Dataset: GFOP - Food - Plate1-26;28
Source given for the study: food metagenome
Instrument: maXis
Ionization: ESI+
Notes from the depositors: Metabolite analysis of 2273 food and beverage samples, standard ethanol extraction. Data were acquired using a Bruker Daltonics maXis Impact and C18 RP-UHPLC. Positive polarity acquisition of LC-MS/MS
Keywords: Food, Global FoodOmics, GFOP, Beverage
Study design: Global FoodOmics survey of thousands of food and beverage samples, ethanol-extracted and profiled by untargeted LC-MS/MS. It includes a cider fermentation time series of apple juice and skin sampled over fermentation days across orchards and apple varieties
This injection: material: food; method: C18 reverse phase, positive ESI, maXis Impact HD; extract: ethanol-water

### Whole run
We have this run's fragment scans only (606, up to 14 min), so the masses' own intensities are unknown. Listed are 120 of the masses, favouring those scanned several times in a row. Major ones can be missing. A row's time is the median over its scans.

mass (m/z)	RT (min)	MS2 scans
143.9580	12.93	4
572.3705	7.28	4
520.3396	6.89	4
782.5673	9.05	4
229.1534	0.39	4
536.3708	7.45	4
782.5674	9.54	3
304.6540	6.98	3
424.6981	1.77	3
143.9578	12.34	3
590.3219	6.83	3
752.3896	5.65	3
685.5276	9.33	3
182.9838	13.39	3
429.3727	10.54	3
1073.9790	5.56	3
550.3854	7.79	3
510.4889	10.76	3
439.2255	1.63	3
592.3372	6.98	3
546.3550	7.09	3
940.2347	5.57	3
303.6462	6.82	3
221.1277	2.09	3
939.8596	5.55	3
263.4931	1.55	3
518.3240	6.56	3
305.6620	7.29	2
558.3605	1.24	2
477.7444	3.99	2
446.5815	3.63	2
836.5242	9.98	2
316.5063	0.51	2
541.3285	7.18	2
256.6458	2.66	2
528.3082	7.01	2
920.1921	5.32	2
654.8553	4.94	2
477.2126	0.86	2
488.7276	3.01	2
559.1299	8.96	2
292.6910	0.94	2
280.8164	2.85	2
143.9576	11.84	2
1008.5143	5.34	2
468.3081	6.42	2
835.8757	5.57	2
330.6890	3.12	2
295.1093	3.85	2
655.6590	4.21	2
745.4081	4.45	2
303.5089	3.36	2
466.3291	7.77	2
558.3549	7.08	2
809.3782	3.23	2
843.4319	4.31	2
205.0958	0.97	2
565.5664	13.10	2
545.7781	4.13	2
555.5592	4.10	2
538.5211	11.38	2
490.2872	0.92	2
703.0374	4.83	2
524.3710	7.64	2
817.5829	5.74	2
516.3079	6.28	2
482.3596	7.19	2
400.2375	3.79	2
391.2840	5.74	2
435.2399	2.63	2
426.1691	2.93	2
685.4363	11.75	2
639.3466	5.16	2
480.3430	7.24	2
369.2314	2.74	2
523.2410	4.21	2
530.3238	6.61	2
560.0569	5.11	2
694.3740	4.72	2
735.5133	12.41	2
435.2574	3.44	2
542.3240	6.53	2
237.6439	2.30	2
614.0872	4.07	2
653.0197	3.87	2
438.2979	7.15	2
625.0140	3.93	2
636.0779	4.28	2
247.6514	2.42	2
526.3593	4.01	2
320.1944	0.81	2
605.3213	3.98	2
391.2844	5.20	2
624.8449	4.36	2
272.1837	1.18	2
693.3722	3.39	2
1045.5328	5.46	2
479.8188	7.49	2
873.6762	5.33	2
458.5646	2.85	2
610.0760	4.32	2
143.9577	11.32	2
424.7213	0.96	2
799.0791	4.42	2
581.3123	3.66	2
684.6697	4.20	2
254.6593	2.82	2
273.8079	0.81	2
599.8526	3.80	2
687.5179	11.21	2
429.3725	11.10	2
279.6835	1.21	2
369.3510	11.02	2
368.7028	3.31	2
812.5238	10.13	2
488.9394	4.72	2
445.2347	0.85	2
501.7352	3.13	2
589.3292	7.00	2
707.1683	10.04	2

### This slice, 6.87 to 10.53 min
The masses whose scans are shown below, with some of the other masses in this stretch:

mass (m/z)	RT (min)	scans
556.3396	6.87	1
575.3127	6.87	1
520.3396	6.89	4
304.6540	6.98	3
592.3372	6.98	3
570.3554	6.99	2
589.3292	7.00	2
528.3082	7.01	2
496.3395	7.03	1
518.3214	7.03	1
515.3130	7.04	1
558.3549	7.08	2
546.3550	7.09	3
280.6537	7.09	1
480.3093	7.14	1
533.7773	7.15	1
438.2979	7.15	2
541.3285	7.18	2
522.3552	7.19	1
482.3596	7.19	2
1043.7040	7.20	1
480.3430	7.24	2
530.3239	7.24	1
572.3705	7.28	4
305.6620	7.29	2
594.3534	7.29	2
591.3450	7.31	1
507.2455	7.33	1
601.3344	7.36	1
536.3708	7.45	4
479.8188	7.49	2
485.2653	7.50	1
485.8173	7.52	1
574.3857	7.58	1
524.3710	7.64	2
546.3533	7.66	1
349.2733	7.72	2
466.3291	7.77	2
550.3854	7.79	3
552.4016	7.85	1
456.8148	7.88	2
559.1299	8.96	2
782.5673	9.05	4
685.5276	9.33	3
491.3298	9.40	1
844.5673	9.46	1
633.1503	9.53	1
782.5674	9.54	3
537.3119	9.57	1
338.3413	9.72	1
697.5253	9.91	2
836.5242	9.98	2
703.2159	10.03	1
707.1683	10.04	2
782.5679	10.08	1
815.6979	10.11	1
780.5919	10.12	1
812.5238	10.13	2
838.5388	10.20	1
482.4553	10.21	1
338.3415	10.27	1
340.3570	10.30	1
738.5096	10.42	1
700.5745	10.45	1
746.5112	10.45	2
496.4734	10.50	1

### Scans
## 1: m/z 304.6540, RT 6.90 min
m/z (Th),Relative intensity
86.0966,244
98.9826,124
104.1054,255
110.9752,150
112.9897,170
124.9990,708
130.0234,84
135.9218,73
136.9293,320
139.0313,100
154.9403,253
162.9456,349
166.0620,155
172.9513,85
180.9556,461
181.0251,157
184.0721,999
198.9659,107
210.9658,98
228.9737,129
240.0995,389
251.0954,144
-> Low-mass fragments fit 86.0966 C5H12N+. No formula scored well. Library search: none.

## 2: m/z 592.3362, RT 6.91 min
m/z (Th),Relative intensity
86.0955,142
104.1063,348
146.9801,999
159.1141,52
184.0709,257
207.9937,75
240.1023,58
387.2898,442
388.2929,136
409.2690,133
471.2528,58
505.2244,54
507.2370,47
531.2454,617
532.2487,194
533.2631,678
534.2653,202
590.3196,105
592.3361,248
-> Likely the lipid LPC 22:5 (C30H52NO7P, [M+Na]+). Estimated probability 0.81.
Peaks:
  86.0955 = C5H12N+
  104.1063 = C5H14NO+
  146.9801 = C2H5NaO4P+
  387.2898 = C28H37N+•
  533.2631 = C27H43NaO7P+ (C3H9N lost)
  592.3361 = C30H52NNaO7P+ precursor

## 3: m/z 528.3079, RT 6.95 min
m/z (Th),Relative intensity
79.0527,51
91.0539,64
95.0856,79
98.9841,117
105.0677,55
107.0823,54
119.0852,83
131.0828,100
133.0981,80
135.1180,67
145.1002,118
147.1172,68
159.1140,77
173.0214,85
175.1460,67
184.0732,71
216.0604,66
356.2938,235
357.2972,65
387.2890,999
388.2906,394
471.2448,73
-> The ion is C27H47NO7P+. Estimated probability 1.00.
Peaks:
  91.0539 = C7H7+
  95.0856 = C7H11+
  98.9841 = H4O4P+
  119.0852 = C9H11+
  145.1002 = C11H13+
  184.0732 = C5H15NO4P+
  356.2938 = C24H38NO+ (C3H9O6P lost)
  387.2890 = C25H39O3+ (C2H8NO4P lost)

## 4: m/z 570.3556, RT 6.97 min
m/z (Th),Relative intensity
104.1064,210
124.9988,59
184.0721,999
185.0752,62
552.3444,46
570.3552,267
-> Appears at about the same time as scan 2, and together they fit one molecule, C30H52NO7P, as [M+Na]+ there and [M+H]+ here. Fragments are those of a lysophosphatidylcholine. Mass fits LPC 22:5, C30H52NO7P, as [M+H]+.
Peaks:
  104.1064 = C5H14NO+
  124.9988 = C2H6O4P+
  184.0721 = C5H15NO4P+
  552.3444 = C30H51NO6P+ (H2O lost)
  570.3552 = C30H53NO7P+ precursor

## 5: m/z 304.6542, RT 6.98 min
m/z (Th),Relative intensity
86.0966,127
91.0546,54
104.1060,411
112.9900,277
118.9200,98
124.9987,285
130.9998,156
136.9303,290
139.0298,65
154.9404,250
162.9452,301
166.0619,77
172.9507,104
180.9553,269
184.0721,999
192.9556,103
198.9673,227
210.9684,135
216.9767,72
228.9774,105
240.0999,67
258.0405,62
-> Low-mass fragments fit 104.1060 C5H14NO+, 86.0966 C5H12N+. Often a marker: 104.1060 (choline); isomers are possible. No formula scored well. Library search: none.

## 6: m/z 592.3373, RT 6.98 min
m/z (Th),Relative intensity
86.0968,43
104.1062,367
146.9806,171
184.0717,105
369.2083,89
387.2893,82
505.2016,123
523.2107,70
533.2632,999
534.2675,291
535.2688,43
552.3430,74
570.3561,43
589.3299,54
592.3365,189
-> A weak lead: LPC 22:5, C30H52NO7P, [M+Na]+. Estimated probability 0.54.
Peaks:
  86.0968 = C5H12N+
  104.1062 = C5H14NO+
  146.9806 = C2H5NaO4P+
  533.2632 = C27H43NaO7P+ (C3H9N lost)
  552.3430 = C30H51NO6P+ (HNaO lost)
  592.3365 = C30H52NNaO7P+ precursor

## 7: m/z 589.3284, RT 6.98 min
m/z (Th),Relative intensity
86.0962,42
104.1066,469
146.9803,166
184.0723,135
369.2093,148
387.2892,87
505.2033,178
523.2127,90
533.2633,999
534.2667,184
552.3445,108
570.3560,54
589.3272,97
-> Losses from the precursor: C4H8 to 533.2633. Low-mass fragments fit 104.1066 C5H14NO+. Often a marker: 104.1066 (choline); isomers are possible. No formula scored well. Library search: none.

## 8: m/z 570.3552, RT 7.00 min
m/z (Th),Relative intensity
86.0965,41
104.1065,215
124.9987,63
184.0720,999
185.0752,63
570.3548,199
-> Appears at about the same time as scan 2, and the two masses fit one molecule, C30H52NO7P, as [M+Na]+ there and [M+H]+ here. LPC 22:5, C30H52NO7P, [M+H]+; lysophosphatidylcholine by its class-specific fragments.
Peaks:
  86.0965 = C5H12N+
  104.1065 = C5H14NO+
  124.9987 = C2H6O4P+
  184.0720 = C5H15NO4P+
  570.3548 = C30H53NO7P+ precursor

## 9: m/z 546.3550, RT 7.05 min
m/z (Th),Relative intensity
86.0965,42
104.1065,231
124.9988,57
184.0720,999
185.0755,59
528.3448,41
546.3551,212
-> LPC 20:3, C28H52NO7P, [M+H]+; lysophosphatidylcholine by its class-specific fragments.
Peaks:
  86.0965 = C5H12N+
  104.1065 = C5H14NO+
  124.9988 = C2H6O4P+
  184.0720 = C5H15NO4P+
  546.3551 = C28H53NO7P+ precursor

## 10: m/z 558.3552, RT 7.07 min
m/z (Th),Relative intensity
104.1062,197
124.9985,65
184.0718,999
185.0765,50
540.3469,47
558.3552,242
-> Fragments are those of a lysophosphatidylcholine. Mass fits LPC 21:4, C29H52NO7P, as [M+H]+.
Peaks:
  104.1062 = C5H14NO+
  124.9985 = C2H6O4P+
  184.0718 = C5H15NO4P+
  558.3552 = C29H53NO7P+ precursor

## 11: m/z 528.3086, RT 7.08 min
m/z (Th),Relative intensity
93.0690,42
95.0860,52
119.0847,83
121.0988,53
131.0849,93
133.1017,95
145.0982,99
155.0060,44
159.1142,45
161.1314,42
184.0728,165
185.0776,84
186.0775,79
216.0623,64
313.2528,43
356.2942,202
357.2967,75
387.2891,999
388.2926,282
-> The ion is C27H47NO7P+. Estimated probability 1.00. Class: Glycerophospholipids.
Peaks:
  93.0690 = C7H9+
  119.0847 = C9H11+
  131.0849 = C10H11+
  161.1314 = C12H17+
  184.0728 = C5H15NO4P+
  216.0623 = C5H15NO6P+
  356.2942 = C24H38NO+ (C3H9O6P lost)
  387.2891 = C25H39O3+ (C2H8NO4P lost)

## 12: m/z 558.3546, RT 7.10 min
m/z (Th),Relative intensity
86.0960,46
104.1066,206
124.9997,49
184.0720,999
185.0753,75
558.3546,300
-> Lipid: LPC 21:4 (C29H52NO7P, [M+H]+).
Peaks:
  86.0960 = C5H12N+
  104.1066 = C5H14NO+
  124.9997 = C2H6O4P+
  184.0720 = C5H15NO4P+
  558.3546 = C29H53NO7P+ precursor

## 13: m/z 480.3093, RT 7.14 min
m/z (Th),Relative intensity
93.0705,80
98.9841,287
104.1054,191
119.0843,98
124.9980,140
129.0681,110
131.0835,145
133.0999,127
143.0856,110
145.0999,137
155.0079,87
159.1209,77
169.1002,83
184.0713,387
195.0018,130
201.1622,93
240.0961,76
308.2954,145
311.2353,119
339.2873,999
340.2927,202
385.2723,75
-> Ion formula probably C23H47NO7P+. Estimated probability 0.83. Class: Glycerophospholipids.
Peaks:
  98.9841 = H4O4P+
  119.0843 = C9H11+
  129.0681 = C10H9+
  133.0999 = C10H13+
  143.0856 = C11H11+
  145.0999 = C11H13+
  169.1002 = C13H13+
  184.0713 = C5H15NO4P+
  201.1622 = C15H21+
  311.2353 = C22H31O+
  339.2873 = C21H39O3+ (C2H8NO4P lost)

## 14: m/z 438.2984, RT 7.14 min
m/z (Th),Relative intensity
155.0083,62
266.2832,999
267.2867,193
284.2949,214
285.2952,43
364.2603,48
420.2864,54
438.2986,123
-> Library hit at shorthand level: LPE O-16:1 | C21H44NO6P | [M+H]+. The chain is known only by its carbons and double bonds.
Peaks:
  266.2832 = C18H36N+ (C3H9O6P lost)
  364.2603 = C18H39NO4P+ (C3H6O2 lost)
  420.2864 = C21H43NO5P+ (H2O lost)
  438.2986 = C21H45NO6P+ precursor

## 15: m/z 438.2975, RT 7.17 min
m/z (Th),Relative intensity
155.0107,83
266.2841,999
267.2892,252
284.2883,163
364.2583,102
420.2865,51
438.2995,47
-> Tentative: LPE O-16:1 (C21H44NO6P, [M+H]+).
Peaks:
  266.2841 = C18H36N+ (C3H9O6P lost)
  364.2583 = C18H39NO4P+ (C3H6O2 lost)
  420.2865 = C21H43NO5P+ (H2O lost)
  438.2995 = C21H45NO6P+ precursor

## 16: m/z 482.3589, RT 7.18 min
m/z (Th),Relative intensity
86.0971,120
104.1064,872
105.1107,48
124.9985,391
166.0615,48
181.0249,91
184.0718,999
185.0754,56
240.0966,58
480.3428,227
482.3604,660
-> Lipid LPC O-16:0 (C24H52NO6P, [M+H]+), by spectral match.
Peaks:
  104.1064 = C5H14NO+
  124.9985 = C2H6O4P+
  166.0615 = C5H13NO3P+
  184.0718 = C5H15NO4P+
  482.3604 = C24H53NO6P+ precursor

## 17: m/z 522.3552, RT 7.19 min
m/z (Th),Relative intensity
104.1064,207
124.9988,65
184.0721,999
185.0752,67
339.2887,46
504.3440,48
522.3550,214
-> Fragments are those of a lysophosphatidylcholine. Mass fits LPC 18:1, C26H52NO7P, as [M+H]+. Double-bond position and branching are not determined.
Peaks:
  104.1064 = C5H14NO+
  124.9988 = C2H6O4P+
  184.0721 = C5H15NO4P+
  339.2887 = C21H39O3+ (C5H14NO4P lost)
  504.3440 = C26H51NO6P+ (H2O lost)
  522.3550 = C26H53NO7P+ precursor

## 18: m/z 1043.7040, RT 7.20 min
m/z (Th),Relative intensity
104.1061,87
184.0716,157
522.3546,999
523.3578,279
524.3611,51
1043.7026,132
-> Appears at about the same time as scan 17, and the two masses fit one molecule, C26H52NO7P, as [M+H]+ there and [2M+H]+ here. The ion is then C52H105N2O14P2+.

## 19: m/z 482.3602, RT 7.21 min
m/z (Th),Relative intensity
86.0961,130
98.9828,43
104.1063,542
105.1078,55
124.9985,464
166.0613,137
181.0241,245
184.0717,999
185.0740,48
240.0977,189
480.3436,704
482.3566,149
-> [M+H]+ of C24H52NO6P. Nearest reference: LPC O-16:0; the fit is partial.
Peaks:
  86.0961 = C5H12N+
  98.9828 = H4O4P+
  104.1063 = C5H14NO+
  124.9985 = C2H6O4P+
  166.0613 = C5H13NO3P+
  184.0717 = C5H15NO4P+
  482.3566 = C24H53NO6P+ precursor

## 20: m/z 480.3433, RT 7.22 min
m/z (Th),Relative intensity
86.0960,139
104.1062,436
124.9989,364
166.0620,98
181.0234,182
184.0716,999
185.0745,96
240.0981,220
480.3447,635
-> The ion is C24H51NO6P+. Estimated probability 1.00.
Peaks:
  86.0960 = C5H12N+
  104.1062 = C5H14NO+
  124.9989 = C2H6O4P+
  166.0620 = C5H13NO3P+
  184.0716 = C5H15NO4P+
  240.0981 = C8H19NO5P+
  480.3447 = C24H51NO6P+ precursor

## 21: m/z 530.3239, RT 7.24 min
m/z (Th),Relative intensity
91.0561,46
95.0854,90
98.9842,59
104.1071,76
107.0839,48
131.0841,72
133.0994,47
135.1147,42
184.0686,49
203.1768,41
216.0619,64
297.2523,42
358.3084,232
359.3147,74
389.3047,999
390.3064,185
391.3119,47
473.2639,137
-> Fragments are those of a lysophosphatidylethanolamine. Mass fits LPE 22:4, C27H48NO7P, as [M+H]+.
Peaks:
  95.0854 = C7H11+
  98.9842 = H4O4P+
  107.0839 = C8H11+
  131.0841 = C10H11+
  216.0619 = C5H15NO6P+
  358.3084 = C24H40NO+ (C3H9O6P lost)
  389.3047 = C25H41O3+ (C2H8NO4P lost)
  473.2639 = C24H42O7P+ (C3H7N lost)

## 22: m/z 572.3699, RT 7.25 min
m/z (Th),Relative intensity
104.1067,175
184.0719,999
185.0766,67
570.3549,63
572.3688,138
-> Level 3: LPC 22:4 | C30H54NO7P | [M+H]+.
Peaks:
  104.1067 = C5H14NO+
  184.0719 = C5H15NO4P+
  572.3688 = C30H55NO7P+ precursor

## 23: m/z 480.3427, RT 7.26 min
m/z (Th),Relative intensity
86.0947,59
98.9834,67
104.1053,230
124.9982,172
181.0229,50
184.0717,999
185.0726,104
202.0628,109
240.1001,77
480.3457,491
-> The ion is C24H51NO6P+. Estimated probability 1.00.
Peaks:
  98.9834 = H4O4P+
  124.9982 = C2H6O4P+
  184.0717 = C5H15NO4P+
  480.3457 = C24H51NO6P+ precursor

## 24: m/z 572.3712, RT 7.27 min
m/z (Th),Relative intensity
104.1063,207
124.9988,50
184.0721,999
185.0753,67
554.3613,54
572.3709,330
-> LPC 22:4, C30H54NO7P, [M+H]+; lysophosphatidylcholine by its class-specific fragments.
Peaks:
  104.1063 = C5H14NO+
  124.9988 = C2H6O4P+
  184.0721 = C5H15NO4P+
  572.3709 = C30H55NO7P+ precursor

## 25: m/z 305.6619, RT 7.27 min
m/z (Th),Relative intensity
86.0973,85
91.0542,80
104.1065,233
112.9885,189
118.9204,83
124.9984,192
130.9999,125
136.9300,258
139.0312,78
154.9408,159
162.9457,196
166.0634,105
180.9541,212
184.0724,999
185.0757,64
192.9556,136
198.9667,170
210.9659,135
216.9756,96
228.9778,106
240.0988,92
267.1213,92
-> Low-mass fragments fit 104.1065 C5H14NO+, 91.0542 C7H7+. Often a marker: 104.1065 (choline); isomers are possible. No formula scored well. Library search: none.

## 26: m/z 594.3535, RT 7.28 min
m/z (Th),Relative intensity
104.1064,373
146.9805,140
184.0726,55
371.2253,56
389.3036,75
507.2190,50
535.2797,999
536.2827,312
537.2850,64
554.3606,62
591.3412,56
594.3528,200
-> Comes out with scan 22, and together they fit one molecule, C30H54NO7P, as [M+H]+ there and [M+Na]+ here. That would make the ion C30H54NNaO7P+.

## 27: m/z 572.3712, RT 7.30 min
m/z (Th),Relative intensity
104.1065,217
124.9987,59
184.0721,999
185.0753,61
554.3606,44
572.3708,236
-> Lipid: LPC 22:4 (C30H54NO7P, [M+H]+).
Peaks:
  104.1065 = C5H14NO+
  124.9987 = C2H6O4P+
  184.0721 = C5H15NO4P+
  572.3708 = C30H55NO7P+ precursor

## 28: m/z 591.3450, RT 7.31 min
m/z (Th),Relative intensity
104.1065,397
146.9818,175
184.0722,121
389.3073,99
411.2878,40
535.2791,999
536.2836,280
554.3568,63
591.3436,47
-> Losses from the precursor: C4H8 to 535.2791. Low-mass fragments fit 104.1065 C5H14NO+. Often a marker: 104.1065 (choline); isomers are possible. No formula scored well. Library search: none.

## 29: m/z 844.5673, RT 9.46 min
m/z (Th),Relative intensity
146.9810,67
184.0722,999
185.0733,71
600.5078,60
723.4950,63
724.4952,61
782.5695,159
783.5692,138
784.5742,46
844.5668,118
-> Ion formula probably C45H83NO11P+. Estimated probability 0.52.
Peaks:
  184.0722 = C5H15NO4P+
  783.5692 = C44H82NO8P+•
  844.5668 = C45H83NO11P+ precursor

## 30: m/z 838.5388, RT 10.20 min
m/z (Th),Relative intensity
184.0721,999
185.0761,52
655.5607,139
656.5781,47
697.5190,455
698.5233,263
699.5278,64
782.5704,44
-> Ion formula probably C49H77NO8P+. Estimated probability 0.57.
Peaks:
  184.0721 = C5H15NO4P+
  697.5190 = C43H72NO4P+•
  698.5233 = C43H73NO4P+ (C6H4O4 lost)

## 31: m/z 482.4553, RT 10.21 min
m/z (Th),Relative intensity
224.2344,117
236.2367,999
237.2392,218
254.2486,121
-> Likely the lipid Cer 30:1;O2 (C30H59NO3, [M+H]+). Estimated probability 0.76.
Peaks:
  236.2367 = C16H30N+

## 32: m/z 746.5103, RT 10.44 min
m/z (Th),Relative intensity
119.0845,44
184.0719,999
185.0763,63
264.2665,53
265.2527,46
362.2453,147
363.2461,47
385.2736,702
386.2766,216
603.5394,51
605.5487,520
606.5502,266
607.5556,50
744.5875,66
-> Ion formula probably C43H73NO7P+. Estimated probability 0.87.
Peaks:
  119.0845 = C9H11+
  184.0719 = C5H15NO4P+
  264.2665 = C18H34N+

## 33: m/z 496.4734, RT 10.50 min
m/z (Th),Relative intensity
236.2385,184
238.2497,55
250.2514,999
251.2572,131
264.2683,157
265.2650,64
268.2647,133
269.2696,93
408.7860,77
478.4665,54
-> A weak lead: Cer 31:1;O2, C31H61NO3, [M+H]+. Estimated probability 0.54.
Peaks:
  250.2514 = C17H32N+
  264.2683 = C18H34N+

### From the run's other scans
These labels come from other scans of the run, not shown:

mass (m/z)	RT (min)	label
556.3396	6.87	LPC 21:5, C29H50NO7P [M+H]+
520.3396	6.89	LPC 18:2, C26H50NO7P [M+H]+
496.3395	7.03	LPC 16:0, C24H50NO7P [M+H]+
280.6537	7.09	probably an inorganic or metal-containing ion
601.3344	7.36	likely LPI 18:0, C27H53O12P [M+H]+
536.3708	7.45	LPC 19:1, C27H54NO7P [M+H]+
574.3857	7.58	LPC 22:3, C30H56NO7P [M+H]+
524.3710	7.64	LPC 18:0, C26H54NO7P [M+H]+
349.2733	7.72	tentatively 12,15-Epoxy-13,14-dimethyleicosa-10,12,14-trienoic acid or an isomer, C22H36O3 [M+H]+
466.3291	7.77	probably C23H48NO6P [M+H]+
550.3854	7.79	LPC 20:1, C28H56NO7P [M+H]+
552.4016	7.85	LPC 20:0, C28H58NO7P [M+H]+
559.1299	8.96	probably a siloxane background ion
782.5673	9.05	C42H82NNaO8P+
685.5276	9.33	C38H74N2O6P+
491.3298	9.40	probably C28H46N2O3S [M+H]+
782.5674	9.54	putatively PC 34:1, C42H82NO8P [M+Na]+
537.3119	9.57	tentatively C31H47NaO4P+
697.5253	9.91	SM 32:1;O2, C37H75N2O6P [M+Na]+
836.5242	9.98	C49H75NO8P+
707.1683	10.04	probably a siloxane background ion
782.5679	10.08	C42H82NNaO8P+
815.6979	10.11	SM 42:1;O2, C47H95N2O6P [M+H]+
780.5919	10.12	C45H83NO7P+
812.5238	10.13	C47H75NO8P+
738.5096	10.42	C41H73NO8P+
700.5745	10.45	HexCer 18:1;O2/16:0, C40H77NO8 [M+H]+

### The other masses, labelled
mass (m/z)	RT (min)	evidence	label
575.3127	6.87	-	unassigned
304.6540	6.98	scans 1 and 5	unassigned
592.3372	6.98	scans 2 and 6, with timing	probably [M+Na]+ of the molecule that gives 570.3554 (LPC 22:5)
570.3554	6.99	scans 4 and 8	LPC 22:5, C30H52NO7P [M+H]+
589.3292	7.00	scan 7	unassigned
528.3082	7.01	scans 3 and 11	C27H47NO7P+
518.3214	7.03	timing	probably [M+Na]+ of the molecule that gives 496.3395 (LPC 16:0)
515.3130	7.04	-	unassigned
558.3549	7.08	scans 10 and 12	LPC 21:4, C29H52NO7P [M+H]+
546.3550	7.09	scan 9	LPC 20:3, C28H52NO7P [M+H]+
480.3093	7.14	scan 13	tentatively C23H47NO7P+
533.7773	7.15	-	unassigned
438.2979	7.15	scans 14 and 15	putatively LPE O-16:1, C21H44NO6P [M+H]+
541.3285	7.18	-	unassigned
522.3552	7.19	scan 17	LPC 18:1, C26H52NO7P [M+H]+
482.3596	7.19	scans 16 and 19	putatively LPC O-16:0, C24H52NO6P [M+H]+
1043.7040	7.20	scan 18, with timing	probably [2M+H]+ of the molecule that gives 522.3552 (LPC 18:1)
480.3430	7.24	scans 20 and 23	C24H51NO6P+
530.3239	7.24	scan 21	LPE 22:4, C27H48NO7P [M+H]+
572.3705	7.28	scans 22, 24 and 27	LPC 22:4, C30H54NO7P [M+H]+
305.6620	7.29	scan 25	unassigned
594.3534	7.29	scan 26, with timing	probably [M+Na]+ of the molecule that gives 572.3705 (LPC 22:4)
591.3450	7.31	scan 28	unassigned
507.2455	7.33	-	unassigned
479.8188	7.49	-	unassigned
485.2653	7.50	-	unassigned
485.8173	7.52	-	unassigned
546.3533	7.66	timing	probably [M+Na]+ of the molecule that gives 524.3710 (LPC 18:0)
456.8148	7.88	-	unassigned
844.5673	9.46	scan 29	tentatively C45H83NO11P+
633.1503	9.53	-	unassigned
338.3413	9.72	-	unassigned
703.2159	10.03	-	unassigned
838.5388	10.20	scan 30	tentatively C49H77NO8P+
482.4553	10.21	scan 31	likely Cer 30:1;O2, C30H59NO3 [M+H]+
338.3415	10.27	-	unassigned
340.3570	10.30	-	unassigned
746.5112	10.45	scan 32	tentatively C43H73NO7P+
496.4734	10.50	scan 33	tentatively Cer 31:1;O2, C31H61NO3 [M+H]+

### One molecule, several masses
- At 6.99 min, 2 masses probably come from one molecule, LPC 22:5 (C30H52NO7P): 570.3554 [M+H]+ and 592.3372 [M+Na]+.
- At 7.03 min, 2 masses probably come from one molecule, LPC 16:0 (C24H50NO7P): 496.3395 [M+H]+ and 518.3214 [M+Na]+.
- At 7.19 min, 2 masses probably come from one molecule, LPC 18:1 (C26H52NO7P): 522.3552 [M+H]+ and 1043.7040 [2M+H]+.
- At 7.28 min, 2 masses probably come from one molecule, LPC 22:4 (C30H54NO7P): 572.3705 [M+H]+ and 594.3534 [M+Na]+.
- At 7.64 min, 2 masses probably come from one molecule, LPC 18:0 (C26H54NO7P): 524.3710 [M+H]+ and 546.3533 [M+Na]+.